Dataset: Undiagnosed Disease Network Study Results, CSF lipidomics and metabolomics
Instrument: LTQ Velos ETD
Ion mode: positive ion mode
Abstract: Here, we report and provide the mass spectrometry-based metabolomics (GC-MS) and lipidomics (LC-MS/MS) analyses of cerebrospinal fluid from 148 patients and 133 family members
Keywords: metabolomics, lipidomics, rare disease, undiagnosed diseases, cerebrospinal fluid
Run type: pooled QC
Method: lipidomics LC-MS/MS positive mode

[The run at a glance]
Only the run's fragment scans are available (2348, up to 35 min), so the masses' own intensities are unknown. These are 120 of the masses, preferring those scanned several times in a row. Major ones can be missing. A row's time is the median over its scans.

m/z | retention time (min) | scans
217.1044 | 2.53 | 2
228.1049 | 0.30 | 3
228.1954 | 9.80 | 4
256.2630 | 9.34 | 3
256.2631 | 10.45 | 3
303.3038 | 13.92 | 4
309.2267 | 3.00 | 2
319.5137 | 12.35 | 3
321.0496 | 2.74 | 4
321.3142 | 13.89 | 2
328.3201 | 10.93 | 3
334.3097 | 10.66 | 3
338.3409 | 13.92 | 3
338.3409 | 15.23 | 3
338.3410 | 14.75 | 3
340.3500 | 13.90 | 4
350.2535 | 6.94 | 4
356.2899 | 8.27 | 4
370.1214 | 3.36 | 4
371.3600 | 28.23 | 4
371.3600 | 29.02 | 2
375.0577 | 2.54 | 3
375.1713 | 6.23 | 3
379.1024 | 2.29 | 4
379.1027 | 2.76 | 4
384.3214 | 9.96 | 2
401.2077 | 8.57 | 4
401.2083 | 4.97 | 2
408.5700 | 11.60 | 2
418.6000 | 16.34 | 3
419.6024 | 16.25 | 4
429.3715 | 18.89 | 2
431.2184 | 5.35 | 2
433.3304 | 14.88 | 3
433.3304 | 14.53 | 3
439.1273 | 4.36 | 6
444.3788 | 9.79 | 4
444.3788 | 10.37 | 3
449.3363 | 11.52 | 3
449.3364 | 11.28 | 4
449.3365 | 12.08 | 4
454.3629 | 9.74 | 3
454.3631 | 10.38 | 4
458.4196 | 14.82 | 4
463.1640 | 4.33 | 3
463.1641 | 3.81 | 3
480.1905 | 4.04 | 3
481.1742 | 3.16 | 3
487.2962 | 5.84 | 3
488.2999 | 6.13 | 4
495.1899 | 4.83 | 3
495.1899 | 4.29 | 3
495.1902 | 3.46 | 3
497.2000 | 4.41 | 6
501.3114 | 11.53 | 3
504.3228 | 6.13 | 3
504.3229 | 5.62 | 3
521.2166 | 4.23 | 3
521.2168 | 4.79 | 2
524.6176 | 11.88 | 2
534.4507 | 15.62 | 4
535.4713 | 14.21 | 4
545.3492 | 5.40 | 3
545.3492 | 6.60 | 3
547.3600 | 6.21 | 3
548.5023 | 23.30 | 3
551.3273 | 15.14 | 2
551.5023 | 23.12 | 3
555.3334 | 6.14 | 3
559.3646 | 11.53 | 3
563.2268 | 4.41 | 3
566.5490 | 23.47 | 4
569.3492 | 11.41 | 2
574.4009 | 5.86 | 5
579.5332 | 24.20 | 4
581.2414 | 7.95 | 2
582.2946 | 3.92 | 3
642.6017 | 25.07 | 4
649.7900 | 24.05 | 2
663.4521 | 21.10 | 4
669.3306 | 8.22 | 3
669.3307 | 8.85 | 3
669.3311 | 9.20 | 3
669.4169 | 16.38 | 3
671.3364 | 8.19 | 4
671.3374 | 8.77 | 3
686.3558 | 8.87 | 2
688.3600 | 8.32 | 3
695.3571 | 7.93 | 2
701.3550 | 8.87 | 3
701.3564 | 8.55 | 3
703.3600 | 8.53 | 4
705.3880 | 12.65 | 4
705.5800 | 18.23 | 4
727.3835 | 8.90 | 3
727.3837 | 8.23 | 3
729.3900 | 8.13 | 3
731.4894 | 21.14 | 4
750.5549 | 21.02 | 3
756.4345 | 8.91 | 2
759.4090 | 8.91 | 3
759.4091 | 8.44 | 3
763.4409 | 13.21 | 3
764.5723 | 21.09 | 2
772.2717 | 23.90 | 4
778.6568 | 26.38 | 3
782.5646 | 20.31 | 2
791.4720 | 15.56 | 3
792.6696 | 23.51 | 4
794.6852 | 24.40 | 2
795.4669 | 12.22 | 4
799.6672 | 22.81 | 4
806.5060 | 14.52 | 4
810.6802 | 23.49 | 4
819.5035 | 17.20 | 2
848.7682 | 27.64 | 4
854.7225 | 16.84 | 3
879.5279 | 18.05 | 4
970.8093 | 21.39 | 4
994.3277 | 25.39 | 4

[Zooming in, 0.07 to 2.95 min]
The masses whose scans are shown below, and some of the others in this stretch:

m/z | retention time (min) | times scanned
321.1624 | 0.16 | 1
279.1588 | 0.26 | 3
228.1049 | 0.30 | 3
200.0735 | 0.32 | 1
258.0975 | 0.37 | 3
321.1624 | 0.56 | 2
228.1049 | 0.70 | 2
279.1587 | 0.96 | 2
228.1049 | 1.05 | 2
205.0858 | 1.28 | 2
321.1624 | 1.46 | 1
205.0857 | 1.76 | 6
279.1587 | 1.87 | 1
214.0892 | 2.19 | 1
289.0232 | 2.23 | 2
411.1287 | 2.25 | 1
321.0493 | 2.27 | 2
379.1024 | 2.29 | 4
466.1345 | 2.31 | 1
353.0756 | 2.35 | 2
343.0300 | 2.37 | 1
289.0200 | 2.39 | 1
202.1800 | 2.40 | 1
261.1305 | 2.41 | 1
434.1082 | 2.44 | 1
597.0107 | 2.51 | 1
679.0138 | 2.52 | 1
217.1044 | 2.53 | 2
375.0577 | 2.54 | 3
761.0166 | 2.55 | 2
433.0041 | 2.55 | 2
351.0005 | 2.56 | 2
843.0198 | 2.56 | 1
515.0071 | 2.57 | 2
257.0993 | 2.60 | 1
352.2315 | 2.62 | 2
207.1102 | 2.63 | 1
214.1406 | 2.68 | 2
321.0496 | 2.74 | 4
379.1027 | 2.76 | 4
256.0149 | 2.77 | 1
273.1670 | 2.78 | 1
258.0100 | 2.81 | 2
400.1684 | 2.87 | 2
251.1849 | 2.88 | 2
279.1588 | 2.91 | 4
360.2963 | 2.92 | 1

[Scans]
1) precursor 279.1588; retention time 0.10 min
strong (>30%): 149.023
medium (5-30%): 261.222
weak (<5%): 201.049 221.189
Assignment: Ion C16H23O4+, likely [M+H]+ of C16H22O4; structure open. Class: Benzene and substituted derivatives.

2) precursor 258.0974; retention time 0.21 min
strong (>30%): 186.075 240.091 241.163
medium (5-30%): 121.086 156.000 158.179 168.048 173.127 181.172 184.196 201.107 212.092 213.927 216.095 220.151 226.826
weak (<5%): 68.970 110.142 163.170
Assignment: Mass differences fit CH2O2 to 212.092. Low-mass fragments fit 121.086 C5H13O3+. No confident formula. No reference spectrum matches.

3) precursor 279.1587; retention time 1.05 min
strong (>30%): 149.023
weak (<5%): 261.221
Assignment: Tentatively Dibutyl phthalate, CCCCOC(=O)c1ccccc1C(=O)OCCCC or a related isomer (C16H22O4, [M+H]+). Class: Benzene and substituted derivatives.

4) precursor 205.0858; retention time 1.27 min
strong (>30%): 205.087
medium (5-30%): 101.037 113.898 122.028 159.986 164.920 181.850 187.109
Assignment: Ion formula probably C12H13O3+. A better scan would help confirm this.

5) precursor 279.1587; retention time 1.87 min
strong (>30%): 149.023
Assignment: Ion C16H23O4+, likely [M+H]+ of C16H22O4; structure open. Class: Benzene and substituted derivatives.
Candidates for C16H22O4 [M+H]+, with the chance of each: 0.30 Dibutyl phthalate, CCCCOC(=O)c1ccccc1C(=O)OCCCC | 0.06 Diisobutyl phthalate, CC(C)COC(=O)c1ccccc1C(=O)OCC(C)C | 0.06 Octyl hydrogen phthalate, CCCCCCCCOC(=O)c1ccccc1C(=O)O | 0.58 something else

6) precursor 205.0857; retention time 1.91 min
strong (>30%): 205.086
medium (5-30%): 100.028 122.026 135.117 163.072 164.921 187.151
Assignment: Ion formula probably C12H13O3+. A better scan would help confirm this.

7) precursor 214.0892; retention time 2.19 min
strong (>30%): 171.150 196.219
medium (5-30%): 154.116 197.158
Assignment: Ion formula probably C10H16NO2S+. A better scan would help confirm this. Some main peaks are unassigned, so the spectrum may be mixed.

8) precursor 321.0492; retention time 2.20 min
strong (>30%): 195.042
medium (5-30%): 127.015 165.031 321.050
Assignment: Tentative formulas, best first: C8H19O9P2+ 0.80; C14H15ClNaO5+ 0.16. Top candidate: [M+H]+ of C8H18O9P2. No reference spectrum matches.

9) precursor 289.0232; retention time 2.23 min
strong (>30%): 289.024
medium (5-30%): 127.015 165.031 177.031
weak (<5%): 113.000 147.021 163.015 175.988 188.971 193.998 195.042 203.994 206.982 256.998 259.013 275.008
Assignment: Mass differences fit CH2O to 259.013. Likely COP1(=O)OCC2(CO1)COP(=O)(OC)OC2 (C7H14O8P2, [M+H]+).
Candidates for C7H14O8P2 [M+H]+, with the chance of each: 0.78 COP1(=O)OCC2(CO1)COP(=O)(OC)OC2 | 0.22 something else

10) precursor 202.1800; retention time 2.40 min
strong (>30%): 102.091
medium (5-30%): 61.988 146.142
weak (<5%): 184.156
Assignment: Ion formula probably C11H24NO2+.
Candidates for C11H23NO2 [M+H]+, with the chance of each: 0.12 4-Hydroxy-1-(2-hydroxyethyl)-2,2,6,6-tetramethylpiperidine, CC1(C)CC(O)CC(C)(C)N1CCO | 0.88 something else

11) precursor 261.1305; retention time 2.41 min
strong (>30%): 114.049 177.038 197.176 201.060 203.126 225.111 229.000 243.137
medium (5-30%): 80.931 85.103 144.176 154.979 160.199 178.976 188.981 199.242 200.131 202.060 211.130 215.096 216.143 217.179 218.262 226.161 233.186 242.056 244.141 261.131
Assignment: Mass differences fit 2 H2O to 225.111. Ion formula C10H22NaO6+; adduct and structure open. Another ion of the same compound would help confirm this. Some main peaks are unassigned, so the spectrum may be mixed.

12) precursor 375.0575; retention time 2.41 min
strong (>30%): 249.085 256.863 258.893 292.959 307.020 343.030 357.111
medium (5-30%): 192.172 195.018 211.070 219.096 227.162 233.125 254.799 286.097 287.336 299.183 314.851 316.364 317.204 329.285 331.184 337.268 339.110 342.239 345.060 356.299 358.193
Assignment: Ion formula probably C9H22NaO10P2+. Another ion of the same compound would help confirm this.

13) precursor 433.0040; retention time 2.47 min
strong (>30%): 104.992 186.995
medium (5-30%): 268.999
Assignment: Likely salt cluster ion: C10H15O10Na6+.

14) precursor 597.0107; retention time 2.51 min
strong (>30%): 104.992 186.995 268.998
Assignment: Likely salt cluster ion: C14H21O14Na8+.

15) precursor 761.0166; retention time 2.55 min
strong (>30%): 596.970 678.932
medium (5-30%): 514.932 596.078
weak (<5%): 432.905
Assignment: Likely salt cluster ion: C18H27O18Na10+. A better scan would help confirm this.

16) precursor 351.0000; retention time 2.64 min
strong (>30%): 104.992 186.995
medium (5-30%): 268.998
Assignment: Likely salt cluster ion: C8H12O8Na5+.

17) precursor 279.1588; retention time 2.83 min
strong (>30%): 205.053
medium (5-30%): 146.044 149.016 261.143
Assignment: Ion formula C16H23O4+; adduct and structure open. A better scan would help confirm this. Some main peaks are unassigned, so the spectrum may be mixed.

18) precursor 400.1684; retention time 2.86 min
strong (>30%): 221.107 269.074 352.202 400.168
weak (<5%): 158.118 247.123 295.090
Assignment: [M+H]+ of Quetiapine Sulfoxide (C21H25N3O3S); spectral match. O=S1c2ccccc2N=C(N2CCN(CCOCCO)CC2)c2ccccc21. Belongs to Benzothiazepines.

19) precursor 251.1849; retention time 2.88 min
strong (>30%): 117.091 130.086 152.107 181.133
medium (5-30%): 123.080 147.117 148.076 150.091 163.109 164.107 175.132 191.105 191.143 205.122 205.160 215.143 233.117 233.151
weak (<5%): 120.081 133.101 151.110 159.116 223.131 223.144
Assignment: Low-mass fragments fit 164.107 C10H14NO+, 152.107 C9H14NO+, 150.091 C9H12NO+, 117.091 C6H13O2+. No confident formula. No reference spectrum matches.

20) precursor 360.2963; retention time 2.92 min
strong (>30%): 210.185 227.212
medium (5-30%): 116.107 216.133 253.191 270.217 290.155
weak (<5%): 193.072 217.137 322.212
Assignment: Low-mass fragments fit 116.107 C6H14NO+. No confident formula. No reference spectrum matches.

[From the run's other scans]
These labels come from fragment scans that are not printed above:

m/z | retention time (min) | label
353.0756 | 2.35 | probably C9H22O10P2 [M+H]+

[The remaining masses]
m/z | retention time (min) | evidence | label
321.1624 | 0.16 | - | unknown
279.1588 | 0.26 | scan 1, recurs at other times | probably C16H22O4 [M+H]+ (perhaps background, or a peak's tail)
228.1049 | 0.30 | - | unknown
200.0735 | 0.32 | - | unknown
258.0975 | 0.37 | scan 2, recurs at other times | unknown (perhaps background, or a peak's tail)
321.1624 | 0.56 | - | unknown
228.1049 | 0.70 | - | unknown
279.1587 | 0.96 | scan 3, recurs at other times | tentatively Dibutyl phthalate or an isomer, C16H22O4 [M+H]+, usually a lab contaminant (perhaps background, or a peak's tail)
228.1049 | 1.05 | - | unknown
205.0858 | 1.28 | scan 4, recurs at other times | tentatively C12H13O3+ (perhaps background, or a peak's tail)
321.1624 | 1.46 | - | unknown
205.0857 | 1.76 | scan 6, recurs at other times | tentatively C12H13O3+ (perhaps background, or a peak's tail)
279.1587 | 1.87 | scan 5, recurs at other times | probably C16H22O4 [M+H]+ (perhaps background, or a peak's tail)
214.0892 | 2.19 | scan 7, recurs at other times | tentatively C10H16NO2S+ (the spectrum may be mixed) (perhaps background, or a peak's tail)
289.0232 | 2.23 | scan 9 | likely COP1(=O)OCC2(CO1)COP(=O)(OC)OC2, C7H14O8P2 [M+H]+, usually a lab contaminant
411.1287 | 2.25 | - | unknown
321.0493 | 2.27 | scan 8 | unknown
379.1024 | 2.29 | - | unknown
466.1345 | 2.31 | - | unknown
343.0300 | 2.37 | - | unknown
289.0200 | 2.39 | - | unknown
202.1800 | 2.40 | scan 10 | tentatively C11H24NO2+
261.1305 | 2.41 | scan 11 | probably C10H22NaO6+ (the spectrum may be mixed)
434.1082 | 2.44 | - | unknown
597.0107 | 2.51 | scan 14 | probably a salt cluster ion
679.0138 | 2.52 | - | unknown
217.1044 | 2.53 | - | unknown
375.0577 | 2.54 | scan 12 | tentatively C9H22NaO10P2+
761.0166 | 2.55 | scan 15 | probably a salt cluster ion
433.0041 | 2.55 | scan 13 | probably a salt cluster ion
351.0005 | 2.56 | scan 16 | probably a salt cluster ion
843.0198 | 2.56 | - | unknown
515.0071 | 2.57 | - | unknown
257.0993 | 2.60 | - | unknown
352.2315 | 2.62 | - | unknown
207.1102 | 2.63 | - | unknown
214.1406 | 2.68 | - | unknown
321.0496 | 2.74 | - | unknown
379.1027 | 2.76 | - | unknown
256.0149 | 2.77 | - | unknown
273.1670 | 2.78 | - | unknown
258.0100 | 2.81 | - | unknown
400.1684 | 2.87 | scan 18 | putatively Quetiapine Sulfoxide, C21H25N3O3S [M+H]+
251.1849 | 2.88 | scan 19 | unknown
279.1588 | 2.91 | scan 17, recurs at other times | probably C16H23O4+ (the spectrum may be mixed) (perhaps background, or a peak's tail)
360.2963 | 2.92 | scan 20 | unknown